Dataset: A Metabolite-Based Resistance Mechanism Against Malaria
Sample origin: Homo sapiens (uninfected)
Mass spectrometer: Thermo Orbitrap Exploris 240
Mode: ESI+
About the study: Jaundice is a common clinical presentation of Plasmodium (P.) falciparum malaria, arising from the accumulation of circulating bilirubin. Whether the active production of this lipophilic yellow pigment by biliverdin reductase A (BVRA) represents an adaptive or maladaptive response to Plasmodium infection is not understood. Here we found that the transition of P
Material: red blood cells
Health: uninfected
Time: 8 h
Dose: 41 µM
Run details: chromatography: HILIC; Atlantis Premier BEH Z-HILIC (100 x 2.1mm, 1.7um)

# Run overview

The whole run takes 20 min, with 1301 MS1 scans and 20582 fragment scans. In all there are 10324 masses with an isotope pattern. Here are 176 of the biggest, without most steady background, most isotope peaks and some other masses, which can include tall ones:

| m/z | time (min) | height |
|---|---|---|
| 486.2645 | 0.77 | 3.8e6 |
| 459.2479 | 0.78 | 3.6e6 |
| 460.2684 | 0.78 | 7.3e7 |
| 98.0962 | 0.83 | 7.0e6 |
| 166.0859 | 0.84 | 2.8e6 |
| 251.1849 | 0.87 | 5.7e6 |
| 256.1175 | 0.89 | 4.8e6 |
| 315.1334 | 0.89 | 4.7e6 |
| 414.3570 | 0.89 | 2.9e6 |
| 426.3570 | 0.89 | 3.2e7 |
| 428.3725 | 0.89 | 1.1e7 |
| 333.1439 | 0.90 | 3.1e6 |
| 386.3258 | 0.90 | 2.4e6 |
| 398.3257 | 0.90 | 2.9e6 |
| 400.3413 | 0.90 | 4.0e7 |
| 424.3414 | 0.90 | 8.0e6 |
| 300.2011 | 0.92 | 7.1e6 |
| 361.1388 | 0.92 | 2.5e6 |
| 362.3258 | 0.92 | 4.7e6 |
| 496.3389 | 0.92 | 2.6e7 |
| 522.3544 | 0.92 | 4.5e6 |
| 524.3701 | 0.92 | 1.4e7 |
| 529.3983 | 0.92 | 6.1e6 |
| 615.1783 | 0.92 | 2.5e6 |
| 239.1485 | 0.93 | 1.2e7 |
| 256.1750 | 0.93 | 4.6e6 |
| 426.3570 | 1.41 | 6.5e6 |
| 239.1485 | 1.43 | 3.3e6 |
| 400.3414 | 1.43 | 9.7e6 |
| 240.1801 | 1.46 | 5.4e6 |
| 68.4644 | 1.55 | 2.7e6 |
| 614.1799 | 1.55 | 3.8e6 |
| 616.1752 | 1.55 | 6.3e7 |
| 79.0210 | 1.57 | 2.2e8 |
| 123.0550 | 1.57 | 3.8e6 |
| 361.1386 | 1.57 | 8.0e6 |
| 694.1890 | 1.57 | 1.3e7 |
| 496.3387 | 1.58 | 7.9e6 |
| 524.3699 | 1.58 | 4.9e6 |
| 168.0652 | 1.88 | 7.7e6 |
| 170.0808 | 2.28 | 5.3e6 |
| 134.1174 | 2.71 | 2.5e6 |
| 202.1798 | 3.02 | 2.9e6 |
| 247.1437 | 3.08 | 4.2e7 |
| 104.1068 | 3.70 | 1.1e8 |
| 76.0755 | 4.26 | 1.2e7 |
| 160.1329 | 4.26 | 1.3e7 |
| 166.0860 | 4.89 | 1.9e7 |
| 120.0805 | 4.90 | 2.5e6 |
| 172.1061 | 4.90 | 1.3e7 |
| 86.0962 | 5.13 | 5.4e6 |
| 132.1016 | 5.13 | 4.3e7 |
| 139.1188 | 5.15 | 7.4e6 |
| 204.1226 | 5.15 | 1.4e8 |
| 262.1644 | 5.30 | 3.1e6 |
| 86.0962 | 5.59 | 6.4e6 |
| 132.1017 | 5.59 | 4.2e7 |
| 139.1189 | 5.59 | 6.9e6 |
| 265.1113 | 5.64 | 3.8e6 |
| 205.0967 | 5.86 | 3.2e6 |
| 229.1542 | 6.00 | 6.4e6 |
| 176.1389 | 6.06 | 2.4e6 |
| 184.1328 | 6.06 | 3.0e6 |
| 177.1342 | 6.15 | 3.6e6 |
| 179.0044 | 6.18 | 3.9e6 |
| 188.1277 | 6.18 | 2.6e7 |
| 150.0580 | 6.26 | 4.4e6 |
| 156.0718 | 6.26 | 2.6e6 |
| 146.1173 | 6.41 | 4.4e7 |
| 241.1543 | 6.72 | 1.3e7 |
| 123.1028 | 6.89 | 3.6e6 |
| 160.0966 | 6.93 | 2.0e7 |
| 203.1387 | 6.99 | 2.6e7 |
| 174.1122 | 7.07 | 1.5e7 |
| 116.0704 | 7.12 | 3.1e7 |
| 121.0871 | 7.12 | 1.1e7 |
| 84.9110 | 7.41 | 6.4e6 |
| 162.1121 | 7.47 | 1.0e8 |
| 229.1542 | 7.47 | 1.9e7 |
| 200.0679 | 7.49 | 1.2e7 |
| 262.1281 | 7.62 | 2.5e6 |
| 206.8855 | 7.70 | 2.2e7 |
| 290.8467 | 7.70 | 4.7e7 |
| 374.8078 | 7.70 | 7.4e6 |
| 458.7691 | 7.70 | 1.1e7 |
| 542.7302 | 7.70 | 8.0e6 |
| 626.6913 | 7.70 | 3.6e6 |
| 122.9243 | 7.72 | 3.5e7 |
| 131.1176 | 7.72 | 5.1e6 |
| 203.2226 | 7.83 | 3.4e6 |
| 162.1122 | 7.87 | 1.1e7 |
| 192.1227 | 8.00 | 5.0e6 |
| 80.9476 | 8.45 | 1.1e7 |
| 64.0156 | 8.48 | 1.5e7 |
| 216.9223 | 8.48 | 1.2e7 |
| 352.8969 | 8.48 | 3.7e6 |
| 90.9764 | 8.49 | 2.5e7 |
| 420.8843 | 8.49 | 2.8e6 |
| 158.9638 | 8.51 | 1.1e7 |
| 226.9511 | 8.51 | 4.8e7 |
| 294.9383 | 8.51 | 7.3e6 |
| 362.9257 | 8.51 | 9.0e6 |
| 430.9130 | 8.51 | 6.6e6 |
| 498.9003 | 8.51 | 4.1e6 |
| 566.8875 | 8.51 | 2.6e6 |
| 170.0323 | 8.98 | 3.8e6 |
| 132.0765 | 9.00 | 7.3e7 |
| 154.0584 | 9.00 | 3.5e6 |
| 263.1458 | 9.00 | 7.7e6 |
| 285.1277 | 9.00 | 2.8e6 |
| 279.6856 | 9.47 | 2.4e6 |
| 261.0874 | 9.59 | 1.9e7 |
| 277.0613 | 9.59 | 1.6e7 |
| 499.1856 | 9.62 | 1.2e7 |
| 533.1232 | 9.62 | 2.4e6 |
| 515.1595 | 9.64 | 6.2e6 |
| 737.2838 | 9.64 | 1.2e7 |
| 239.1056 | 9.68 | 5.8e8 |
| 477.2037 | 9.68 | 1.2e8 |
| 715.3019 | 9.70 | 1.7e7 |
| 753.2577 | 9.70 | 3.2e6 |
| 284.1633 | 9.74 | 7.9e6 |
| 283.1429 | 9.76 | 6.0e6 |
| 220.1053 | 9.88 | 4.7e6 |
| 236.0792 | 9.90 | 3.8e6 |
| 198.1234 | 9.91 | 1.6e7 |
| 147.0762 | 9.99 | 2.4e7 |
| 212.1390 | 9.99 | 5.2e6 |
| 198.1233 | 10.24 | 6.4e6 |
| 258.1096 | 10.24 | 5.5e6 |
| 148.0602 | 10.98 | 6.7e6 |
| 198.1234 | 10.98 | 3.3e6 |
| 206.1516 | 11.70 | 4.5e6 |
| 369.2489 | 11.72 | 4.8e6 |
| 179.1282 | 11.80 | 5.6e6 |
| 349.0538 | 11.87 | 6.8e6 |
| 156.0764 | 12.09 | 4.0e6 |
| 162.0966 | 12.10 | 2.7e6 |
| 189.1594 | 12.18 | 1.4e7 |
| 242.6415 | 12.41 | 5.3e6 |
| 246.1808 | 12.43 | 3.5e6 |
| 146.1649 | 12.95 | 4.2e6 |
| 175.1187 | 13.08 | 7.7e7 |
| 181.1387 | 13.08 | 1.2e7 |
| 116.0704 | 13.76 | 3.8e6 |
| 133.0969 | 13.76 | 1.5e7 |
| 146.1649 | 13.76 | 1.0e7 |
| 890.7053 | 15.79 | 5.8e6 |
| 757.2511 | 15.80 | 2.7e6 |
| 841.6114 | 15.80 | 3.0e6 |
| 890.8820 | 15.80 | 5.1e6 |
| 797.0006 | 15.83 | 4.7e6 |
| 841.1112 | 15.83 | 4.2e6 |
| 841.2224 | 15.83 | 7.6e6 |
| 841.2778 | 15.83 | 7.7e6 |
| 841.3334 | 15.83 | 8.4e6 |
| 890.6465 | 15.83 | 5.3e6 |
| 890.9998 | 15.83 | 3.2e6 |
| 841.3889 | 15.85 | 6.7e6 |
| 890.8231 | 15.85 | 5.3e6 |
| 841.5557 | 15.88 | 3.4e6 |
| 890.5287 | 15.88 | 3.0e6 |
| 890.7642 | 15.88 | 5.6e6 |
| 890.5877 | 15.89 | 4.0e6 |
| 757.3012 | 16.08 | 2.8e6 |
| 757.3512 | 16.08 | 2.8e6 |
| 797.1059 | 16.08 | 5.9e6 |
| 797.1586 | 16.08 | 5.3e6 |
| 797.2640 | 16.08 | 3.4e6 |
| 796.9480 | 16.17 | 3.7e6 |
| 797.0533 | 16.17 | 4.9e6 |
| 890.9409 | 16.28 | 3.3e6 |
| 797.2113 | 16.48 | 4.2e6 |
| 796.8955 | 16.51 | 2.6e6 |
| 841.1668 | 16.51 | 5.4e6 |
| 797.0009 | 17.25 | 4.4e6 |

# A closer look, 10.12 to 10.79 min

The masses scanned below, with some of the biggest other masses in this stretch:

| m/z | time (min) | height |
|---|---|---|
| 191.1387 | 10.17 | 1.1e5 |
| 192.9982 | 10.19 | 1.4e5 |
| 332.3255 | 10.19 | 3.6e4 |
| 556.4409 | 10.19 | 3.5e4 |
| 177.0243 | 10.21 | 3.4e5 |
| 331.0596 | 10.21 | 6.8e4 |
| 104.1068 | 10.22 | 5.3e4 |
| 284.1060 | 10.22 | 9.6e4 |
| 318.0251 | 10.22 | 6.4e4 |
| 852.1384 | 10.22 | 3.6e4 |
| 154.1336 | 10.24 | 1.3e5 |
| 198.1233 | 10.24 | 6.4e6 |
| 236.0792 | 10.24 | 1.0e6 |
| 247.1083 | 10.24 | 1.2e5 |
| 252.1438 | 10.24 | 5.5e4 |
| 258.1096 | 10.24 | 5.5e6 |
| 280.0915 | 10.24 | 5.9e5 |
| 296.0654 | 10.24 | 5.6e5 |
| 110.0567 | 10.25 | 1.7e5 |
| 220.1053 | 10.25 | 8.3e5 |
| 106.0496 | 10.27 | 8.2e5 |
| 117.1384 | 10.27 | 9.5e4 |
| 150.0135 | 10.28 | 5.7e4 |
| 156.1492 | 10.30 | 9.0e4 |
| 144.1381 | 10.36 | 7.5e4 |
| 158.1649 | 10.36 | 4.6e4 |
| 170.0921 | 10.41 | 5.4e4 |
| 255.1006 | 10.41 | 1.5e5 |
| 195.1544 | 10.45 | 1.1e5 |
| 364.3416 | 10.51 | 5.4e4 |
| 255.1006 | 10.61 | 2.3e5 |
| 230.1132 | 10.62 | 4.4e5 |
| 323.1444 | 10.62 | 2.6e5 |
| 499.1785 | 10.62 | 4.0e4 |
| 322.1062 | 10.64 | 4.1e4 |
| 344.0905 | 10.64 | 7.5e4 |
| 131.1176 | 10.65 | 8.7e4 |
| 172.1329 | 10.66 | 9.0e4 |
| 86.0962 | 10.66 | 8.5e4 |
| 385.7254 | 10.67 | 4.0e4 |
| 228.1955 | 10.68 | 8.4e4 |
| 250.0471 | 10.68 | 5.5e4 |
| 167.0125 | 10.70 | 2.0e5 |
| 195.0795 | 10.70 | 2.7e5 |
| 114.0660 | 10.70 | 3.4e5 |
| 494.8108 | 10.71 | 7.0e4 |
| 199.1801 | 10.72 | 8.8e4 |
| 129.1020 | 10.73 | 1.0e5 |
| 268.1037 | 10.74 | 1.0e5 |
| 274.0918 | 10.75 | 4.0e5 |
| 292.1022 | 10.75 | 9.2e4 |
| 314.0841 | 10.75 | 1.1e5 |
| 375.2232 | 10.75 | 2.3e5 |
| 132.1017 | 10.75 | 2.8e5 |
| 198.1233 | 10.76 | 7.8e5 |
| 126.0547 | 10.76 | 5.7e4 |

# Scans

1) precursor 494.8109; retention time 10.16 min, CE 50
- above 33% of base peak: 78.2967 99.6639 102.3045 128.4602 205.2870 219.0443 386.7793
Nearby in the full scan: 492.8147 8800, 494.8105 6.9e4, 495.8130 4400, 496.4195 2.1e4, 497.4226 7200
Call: Reads as inorganic or metal-containing ion. This scan alone may not settle the call. Estimated probability 0.78.

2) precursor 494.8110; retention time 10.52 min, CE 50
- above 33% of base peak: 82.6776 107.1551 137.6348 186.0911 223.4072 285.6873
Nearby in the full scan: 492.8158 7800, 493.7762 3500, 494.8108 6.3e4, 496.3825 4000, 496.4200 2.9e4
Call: Reads as inorganic or metal-containing ion. This scan alone may not settle the call. Estimated probability 0.78.

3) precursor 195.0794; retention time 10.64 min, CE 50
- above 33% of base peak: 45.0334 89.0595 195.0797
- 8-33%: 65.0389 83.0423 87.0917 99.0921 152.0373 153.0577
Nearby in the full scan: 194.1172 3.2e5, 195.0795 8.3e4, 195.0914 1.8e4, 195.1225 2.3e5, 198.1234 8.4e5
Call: Likely 2-piperazin-1-ylethanesulfonic acid, O=S(=O)(O)CCN1CCNCC1 (C6H14N2O3S, [M+H]+). Estimated probability 0.73. Likely class: Diazinanes. The spectrum may be mixed.
Possible structures for C6H14N2O3S [M+H]+ (probability):
  2-piperazin-1-ylethanesulfonic acid, O=S(=O)(O)CCN1CCNCC1, p=0.73
  not listed, p=0.27
Annotated peaks:
  45.0334 C2H5O+
  65.0389 C5H5+
  87.0917 C4H11N2+
  89.0595 C4H9O2+
  99.0921 C5H11N2+ (loss of CH4O3S)
  152.0373 C4H10NO3S+ (loss of C2H5N)
  153.0577 C5H13O3S+ (loss of CH2N2)
  195.0797 precursor

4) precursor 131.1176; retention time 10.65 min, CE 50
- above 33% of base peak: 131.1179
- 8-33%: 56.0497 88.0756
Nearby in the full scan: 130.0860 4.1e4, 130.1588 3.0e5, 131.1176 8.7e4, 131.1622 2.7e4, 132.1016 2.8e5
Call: C6H15N2O+; most likely C6H14N2O as [M+H]+. No structure assigned. This scan alone may not settle the call. Estimated probability 0.80.
Possible structures for C6H14N2O [M+H]+ (probability):
  1-Piperazineethanol, OCCN1CCNCC1, p=0.08
  1-(3-aminoprop-2-enylamino)propan-2-ol, CC(O)CNCC=CN, p=0.03
  not listed, p=0.89
Annotated peaks:
  56.0497 C3H6N+ (loss of C3H9NO)
  88.0756 C4H10NO+ (loss of C2H5N)
  131.1179 precursor

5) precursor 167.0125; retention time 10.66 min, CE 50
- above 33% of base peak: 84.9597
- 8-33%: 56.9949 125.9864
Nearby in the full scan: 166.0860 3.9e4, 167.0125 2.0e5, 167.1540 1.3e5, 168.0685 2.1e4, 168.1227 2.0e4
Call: Reads as inorganic or metal-containing ion. This scan alone may not settle the call. Estimated probability 0.78.

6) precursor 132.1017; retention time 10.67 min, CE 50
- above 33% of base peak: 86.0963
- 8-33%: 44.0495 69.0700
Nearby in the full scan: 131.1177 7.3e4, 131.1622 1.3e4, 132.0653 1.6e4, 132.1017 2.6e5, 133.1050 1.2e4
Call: [M+H]+ of C6H13NO2; probably Leucine, CC(C)CC(N)C(=O)O or a near isomer. Estimated probability 0.82.
Annotated peaks:
  44.0495 C2H6N+ (loss of C4H8O2)
  69.0700 C5H9+ (loss of CH5NO2)
  86.0963 C5H12N+ (loss of CH2O2)

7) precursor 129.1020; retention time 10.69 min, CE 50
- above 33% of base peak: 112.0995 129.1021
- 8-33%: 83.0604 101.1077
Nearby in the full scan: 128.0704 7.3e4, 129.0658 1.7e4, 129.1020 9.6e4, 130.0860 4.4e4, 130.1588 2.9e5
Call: C6H13N2O+; most likely C6H12N2O as [M+H]+. No structure assigned. Estimated probability 0.72.
Annotated peaks:
  83.0604 C4H7N2+ (loss of C2H6O)
  101.1077 C5H13N2+ (loss of CO)
  129.1021 precursor

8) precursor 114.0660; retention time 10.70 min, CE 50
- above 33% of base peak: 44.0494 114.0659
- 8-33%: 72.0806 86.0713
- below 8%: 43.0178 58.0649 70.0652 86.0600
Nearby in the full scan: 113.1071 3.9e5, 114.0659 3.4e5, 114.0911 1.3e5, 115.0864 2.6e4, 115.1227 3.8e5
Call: Likely Creatinine, CN1CC(=O)NC1=N (C4H7N3O, [M+H]+). Estimated probability 0.87. Likely class: Carboxylic acids and derivatives.
Possible structures for C4H7N3O [M+H]+ (probability):
  Creatinine, CN1CC(=O)NC1=N, p=0.87
  not listed, p=0.13
Annotated peaks:
  43.0178 C2H3O+ (loss of C2H5N3)
  44.0494 C2H6N+ (loss of C2H2N2O)
  58.0649 C3H8N+ (loss of CN2O)
  86.0713 C3H8N3+ (loss of CO)
  114.0659 precursor

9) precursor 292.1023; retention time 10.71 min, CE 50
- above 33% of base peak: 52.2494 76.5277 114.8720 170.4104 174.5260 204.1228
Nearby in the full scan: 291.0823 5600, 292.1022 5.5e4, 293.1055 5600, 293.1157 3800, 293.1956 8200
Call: The ion is C11H18NO8+. Another ion of the same compound would help confirm this. Some main peaks are unassigned, so the spectrum may be mixed.

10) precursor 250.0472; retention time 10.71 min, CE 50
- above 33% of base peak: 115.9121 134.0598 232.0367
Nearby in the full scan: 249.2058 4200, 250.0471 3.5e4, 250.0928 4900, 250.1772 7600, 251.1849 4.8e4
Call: C8H13NO6P+; most likely C8H12NO6P as [M+H]+. No structure assigned. Estimated probability 0.76.
Possible structures for C8H12NO6P [M+H]+ (probability):
  Pyridoxine phosphate, Cc1ncc(COP(=O)(O)O)c(CO)c1O, p=0.41
  not listed, p=0.59
Annotated peaks:
  134.0598 C8H8NO+
  232.0367 C8H11NO5P+ (loss of H2O)

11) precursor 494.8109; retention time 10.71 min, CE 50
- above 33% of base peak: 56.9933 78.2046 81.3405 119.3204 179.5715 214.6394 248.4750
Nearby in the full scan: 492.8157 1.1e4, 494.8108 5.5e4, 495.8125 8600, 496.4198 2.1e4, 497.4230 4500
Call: Reads as inorganic or metal-containing ion. This scan alone may not settle the call. Estimated probability 0.78.

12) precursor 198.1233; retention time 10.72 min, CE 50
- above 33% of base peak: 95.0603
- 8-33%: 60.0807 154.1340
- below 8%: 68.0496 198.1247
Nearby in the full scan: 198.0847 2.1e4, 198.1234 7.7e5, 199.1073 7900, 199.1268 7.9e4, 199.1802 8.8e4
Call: Likely Hercynine, C[N+](C)(C)C(Cc1cnc[nH]1)C(=O)[O-] (C9H15N3O2, [M+H]+). Estimated probability 0.71. Likely class: Carboxylic acids and derivatives.
Possible structures for C9H15N3O2 [M+H]+ (probability):
  Hercynine, C[N+](C)(C)C(Cc1cnc[nH]1)C(=O)[O-], p=0.71
  not listed, p=0.29
Annotated peaks:
  60.0807 C3H10N+ protonated trimethylamine
  68.0496 C4H6N+
  95.0603 C5H7N2+
  154.1340 C8H16N3+ (loss of CO2)
  198.1247 precursor

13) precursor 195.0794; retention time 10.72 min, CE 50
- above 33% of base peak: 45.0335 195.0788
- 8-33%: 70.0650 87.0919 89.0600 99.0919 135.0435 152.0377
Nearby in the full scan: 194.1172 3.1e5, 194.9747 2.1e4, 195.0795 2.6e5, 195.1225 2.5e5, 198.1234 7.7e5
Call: Likely 2-piperazin-1-ylethanesulfonic acid, O=S(=O)(O)CCN1CCNCC1 (C6H14N2O3S, [M+H]+). Estimated probability 0.75. The spectrum may be mixed.
Possible structures for C6H14N2O3S [M+H]+ (probability):
  2-piperazin-1-ylethanesulfonic acid, O=S(=O)(O)CCN1CCNCC1, p=0.75
  not listed, p=0.25
Annotated peaks:
  45.0335 C2H5O+
  70.0650 C4H8N+
  87.0919 C4H11N2+
  89.0600 C4H9O2+
  99.0919 C5H11N2+ (loss of CH4O3S)
  152.0377 C4H10NO3S+ (loss of C2H5N)
  195.0788 precursor

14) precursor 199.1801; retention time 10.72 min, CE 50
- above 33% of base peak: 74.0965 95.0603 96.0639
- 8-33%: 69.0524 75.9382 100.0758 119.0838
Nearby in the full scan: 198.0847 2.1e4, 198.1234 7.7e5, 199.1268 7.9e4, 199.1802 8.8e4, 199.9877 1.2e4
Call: C11H23N2O+; most likely C11H22N2O as [M+H]+. No structure assigned. Estimated probability 0.84. The spectrum may be mixed.
Annotated peaks:
  74.0965 C4H12N+
  95.0603 C5H7N2+
  100.0758 C5H10NO+ (loss of C6H13N)

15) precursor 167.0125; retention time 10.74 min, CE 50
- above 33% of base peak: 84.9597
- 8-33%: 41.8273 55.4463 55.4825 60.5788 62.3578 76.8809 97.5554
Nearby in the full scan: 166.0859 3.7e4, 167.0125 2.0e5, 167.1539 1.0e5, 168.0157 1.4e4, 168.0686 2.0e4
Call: Reads as inorganic or metal-containing ion. This scan alone may not settle the call. Estimated probability 0.78.

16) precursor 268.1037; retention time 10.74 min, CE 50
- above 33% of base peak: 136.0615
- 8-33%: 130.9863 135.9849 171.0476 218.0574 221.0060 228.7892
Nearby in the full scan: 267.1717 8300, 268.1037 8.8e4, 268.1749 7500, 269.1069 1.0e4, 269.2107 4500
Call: Best ion formula, uncertain: C10H14N5O4+. Estimated probability 0.51.
Possible structures for C10H13N5O4 [M+H]+ (probability):
  2-(hydroxymethyl)-5-(2-imino-1H-purin-9-yl)oxolane-3,4-diol, N=c1nc2c(c[nH]1)ncn2C1OC(CO)C(O)C1O, p=0.11
  not listed, p=0.89
Annotated peaks:
  136.0615 C5H6N5+

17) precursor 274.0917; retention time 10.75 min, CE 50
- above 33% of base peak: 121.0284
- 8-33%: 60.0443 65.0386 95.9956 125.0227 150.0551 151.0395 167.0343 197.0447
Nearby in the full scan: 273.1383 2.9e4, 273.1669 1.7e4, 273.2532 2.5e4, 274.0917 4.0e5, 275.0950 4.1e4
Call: Likely 5-N-Acetyl-2-deoxy-2,3-didehydro-neuraminic acid, CC(=O)NC1C(O)C=C(C(=O)O)OC1C(O)C(O)CO (C11H17NO8, [M+H-H2O]+). Estimated probability 0.71. Likely class: Carboxylic acids and derivatives.
Possible structures for C11H17NO8 [M+H-H2O]+ (probability):
  5-N-Acetyl-2-deoxy-2,3-didehydro-neuraminic acid, CC(=O)NC1C(O)C=C(C(=O)O)OC1C(O)C(O)CO, p=0.71
  CC(=O)NC1C2CC(O)(OC1C(O)C(O)CO)C(=O)O2, p=0.04
  not listed, p=0.25
Annotated peaks:
  60.0443 C2H6NO+
  65.0386 C5H5+
  121.0284 C7H5O2+
  125.0227 C6H5O3+
  150.0551 C8H8NO2+
  151.0395 C8H7O3+
  167.0343 C8H7O4+
  197.0447 C9H9O5+ (loss of C2H7NO2)

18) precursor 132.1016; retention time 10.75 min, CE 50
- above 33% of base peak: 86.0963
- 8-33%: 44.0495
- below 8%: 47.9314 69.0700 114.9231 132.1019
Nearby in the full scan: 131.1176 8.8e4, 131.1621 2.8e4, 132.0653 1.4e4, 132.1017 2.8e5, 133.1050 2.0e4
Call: [M+H]+ of C6H13NO2; probably Leucine, CC(C)CC(N)C(=O)O or a near isomer. Estimated probability 0.82. Likely class: Carboxylic acids and derivatives.
Annotated peaks:
  44.0495 C2H6N+ (loss of C4H8O2)
  69.0700 C5H9+ (loss of CH5NO2)
  86.0963 C5H12N+ (loss of CH2O2)
  132.1019 precursor

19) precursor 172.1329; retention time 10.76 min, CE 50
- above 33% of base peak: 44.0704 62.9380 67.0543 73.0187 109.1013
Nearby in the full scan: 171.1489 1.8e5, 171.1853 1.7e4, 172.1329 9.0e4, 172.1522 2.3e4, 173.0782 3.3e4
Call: The ion is C9H18NO2+. Some main peaks are unassigned, so the spectrum may be mixed.

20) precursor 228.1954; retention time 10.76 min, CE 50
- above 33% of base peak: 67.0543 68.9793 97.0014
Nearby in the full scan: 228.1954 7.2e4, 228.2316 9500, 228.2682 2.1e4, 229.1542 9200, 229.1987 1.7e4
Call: The ion is C13H26NO2+. Some main peaks are unassigned, so the spectrum may be mixed.

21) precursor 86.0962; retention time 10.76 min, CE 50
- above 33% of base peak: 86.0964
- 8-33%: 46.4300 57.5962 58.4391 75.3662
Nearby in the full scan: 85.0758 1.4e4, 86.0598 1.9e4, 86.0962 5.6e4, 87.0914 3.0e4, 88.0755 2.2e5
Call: The ion is C5H12N+. This scan alone may not settle the call.

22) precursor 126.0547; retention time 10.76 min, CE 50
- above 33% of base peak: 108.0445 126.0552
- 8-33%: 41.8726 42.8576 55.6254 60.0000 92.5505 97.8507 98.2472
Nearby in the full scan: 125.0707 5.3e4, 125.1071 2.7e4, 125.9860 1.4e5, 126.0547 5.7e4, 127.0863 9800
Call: The ion is C6H8NO2+. This scan alone may not settle the call. The spectrum may be mixed.

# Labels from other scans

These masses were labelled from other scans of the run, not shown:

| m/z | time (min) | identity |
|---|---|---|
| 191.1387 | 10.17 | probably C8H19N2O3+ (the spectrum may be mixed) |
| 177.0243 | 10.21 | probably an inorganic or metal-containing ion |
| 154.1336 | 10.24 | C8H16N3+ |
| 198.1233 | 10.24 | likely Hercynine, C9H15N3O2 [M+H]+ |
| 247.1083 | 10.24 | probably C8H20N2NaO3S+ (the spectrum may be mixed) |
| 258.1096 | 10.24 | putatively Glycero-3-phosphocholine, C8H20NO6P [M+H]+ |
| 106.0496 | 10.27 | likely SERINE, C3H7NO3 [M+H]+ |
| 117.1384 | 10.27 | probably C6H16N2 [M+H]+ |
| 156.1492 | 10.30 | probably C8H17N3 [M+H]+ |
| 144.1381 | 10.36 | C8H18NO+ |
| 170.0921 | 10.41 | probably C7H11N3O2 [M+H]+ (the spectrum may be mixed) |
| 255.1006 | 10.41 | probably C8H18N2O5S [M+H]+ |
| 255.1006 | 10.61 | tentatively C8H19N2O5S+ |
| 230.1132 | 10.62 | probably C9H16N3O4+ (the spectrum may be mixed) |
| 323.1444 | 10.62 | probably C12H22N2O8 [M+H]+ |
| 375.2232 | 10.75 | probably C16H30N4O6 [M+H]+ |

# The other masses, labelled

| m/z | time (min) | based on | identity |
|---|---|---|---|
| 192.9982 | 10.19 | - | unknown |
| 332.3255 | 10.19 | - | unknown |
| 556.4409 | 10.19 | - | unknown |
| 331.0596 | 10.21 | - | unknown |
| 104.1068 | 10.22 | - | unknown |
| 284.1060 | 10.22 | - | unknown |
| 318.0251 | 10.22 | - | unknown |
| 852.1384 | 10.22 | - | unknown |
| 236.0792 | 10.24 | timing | probably [M+K]+ of the molecule that gives 198.1233 (likely Hercynine) |
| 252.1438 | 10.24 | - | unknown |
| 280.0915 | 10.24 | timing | probably [M+Na]+ of the molecule that gives 258.1096 (putatively Glycero-3-phosphocholine) |
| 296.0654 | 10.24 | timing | probably [M+K]+ of the molecule that gives 258.1096 (putatively Glycero-3-phosphocholine) |
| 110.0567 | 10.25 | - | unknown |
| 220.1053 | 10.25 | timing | probably [M+Na]+ of the molecule that gives 198.1233 (likely Hercynine) |
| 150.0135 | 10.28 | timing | probably [M+2Na-H]+ of the molecule that gives 106.0496 (likely SERINE) |
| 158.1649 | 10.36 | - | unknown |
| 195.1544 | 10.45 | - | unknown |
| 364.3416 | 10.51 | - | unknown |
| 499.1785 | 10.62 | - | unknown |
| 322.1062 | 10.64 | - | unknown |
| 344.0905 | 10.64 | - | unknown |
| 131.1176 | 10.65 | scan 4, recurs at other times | probably C6H14N2O [M+H]+ (perhaps background, or a peak's tail) |
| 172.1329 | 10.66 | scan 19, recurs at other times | probably C9H18NO2+ (the spectrum may be mixed) (perhaps background, or a peak's tail) |
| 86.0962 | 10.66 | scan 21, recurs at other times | probably C5H12N+ (perhaps background, or a peak's tail) |
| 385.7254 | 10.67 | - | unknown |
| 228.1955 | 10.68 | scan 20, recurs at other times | probably C13H26NO2+ (the spectrum may be mixed) (perhaps background, or a peak's tail) |
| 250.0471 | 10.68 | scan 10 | probably C8H12NO6P [M+H]+ |
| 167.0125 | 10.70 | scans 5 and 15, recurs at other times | probably an inorganic or metal-containing ion (perhaps background, or a peak's tail) |
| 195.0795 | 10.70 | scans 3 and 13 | likely 2-piperazin-1-ylethanesulfonic acid, C6H14N2O3S [M+H]+ (the spectrum may be mixed), usually a lab contaminant |
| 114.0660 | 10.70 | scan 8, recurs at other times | likely Creatinine, C4H7N3O [M+H]+ (perhaps background, or a peak's tail) |
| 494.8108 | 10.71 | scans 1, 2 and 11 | probably an inorganic or metal-containing ion |
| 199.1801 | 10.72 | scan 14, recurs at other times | probably C11H22N2O [M+H]+ (the spectrum may be mixed) (perhaps background, or a peak's tail) |
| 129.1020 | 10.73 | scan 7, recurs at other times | probably C6H12N2O [M+H]+ (perhaps background, or a peak's tail) |
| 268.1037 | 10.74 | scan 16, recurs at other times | tentatively C10H14N5O4+ (perhaps background, or a peak's tail) |
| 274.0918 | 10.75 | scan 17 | likely 5-N-Acetyl-2-deoxy-2,3-didehydro-neuraminic acid, C11H17NO8 [M+H-H2O]+ |
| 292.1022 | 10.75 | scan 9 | probably C11H18NO8+ (the spectrum may be mixed) |
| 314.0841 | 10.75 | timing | probably [M+Na]+ of the molecule that gives 274.0918 (C11H17NO8) |
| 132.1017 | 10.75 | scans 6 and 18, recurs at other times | likely Leucine or an isomer, C6H13NO2 [M+H]+ (perhaps background, or a peak's tail) |
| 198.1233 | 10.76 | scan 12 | likely Hercynine, C9H15N3O2 [M+H]+ |
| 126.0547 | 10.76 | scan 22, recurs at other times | probably C6H8NO2+ (the spectrum may be mixed) (perhaps background, or a peak's tail) |

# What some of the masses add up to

- At 10.24 min, 3 masses probably come from one molecule, likely Hercynine (C9H15N3O2): 198.1233 [M+H]+, 220.1053 [M+Na]+ and 236.0792 [M+K]+.
- At 10.24 min, 3 masses probably come from one molecule, putatively Glycero-3-phosphocholine (C8H20NO6P): 258.1096 [M+H]+, 280.0915 [M+Na]+ and 296.0654 [M+K]+.
- At 10.27 min, 2 masses probably come from one molecule, likely SERINE (C3H7NO3): 106.0496 [M+H]+ and 150.0135 [M+2Na-H]+.
- At 10.75 min, 2 masses probably come from one molecule, likely 5-N-Acetyl-2-deoxy-2,3-didehydro-neuraminic acid (C11H17NO8): 274.0918 [M+H-H2O]+ and 314.0841 [M+Na]+.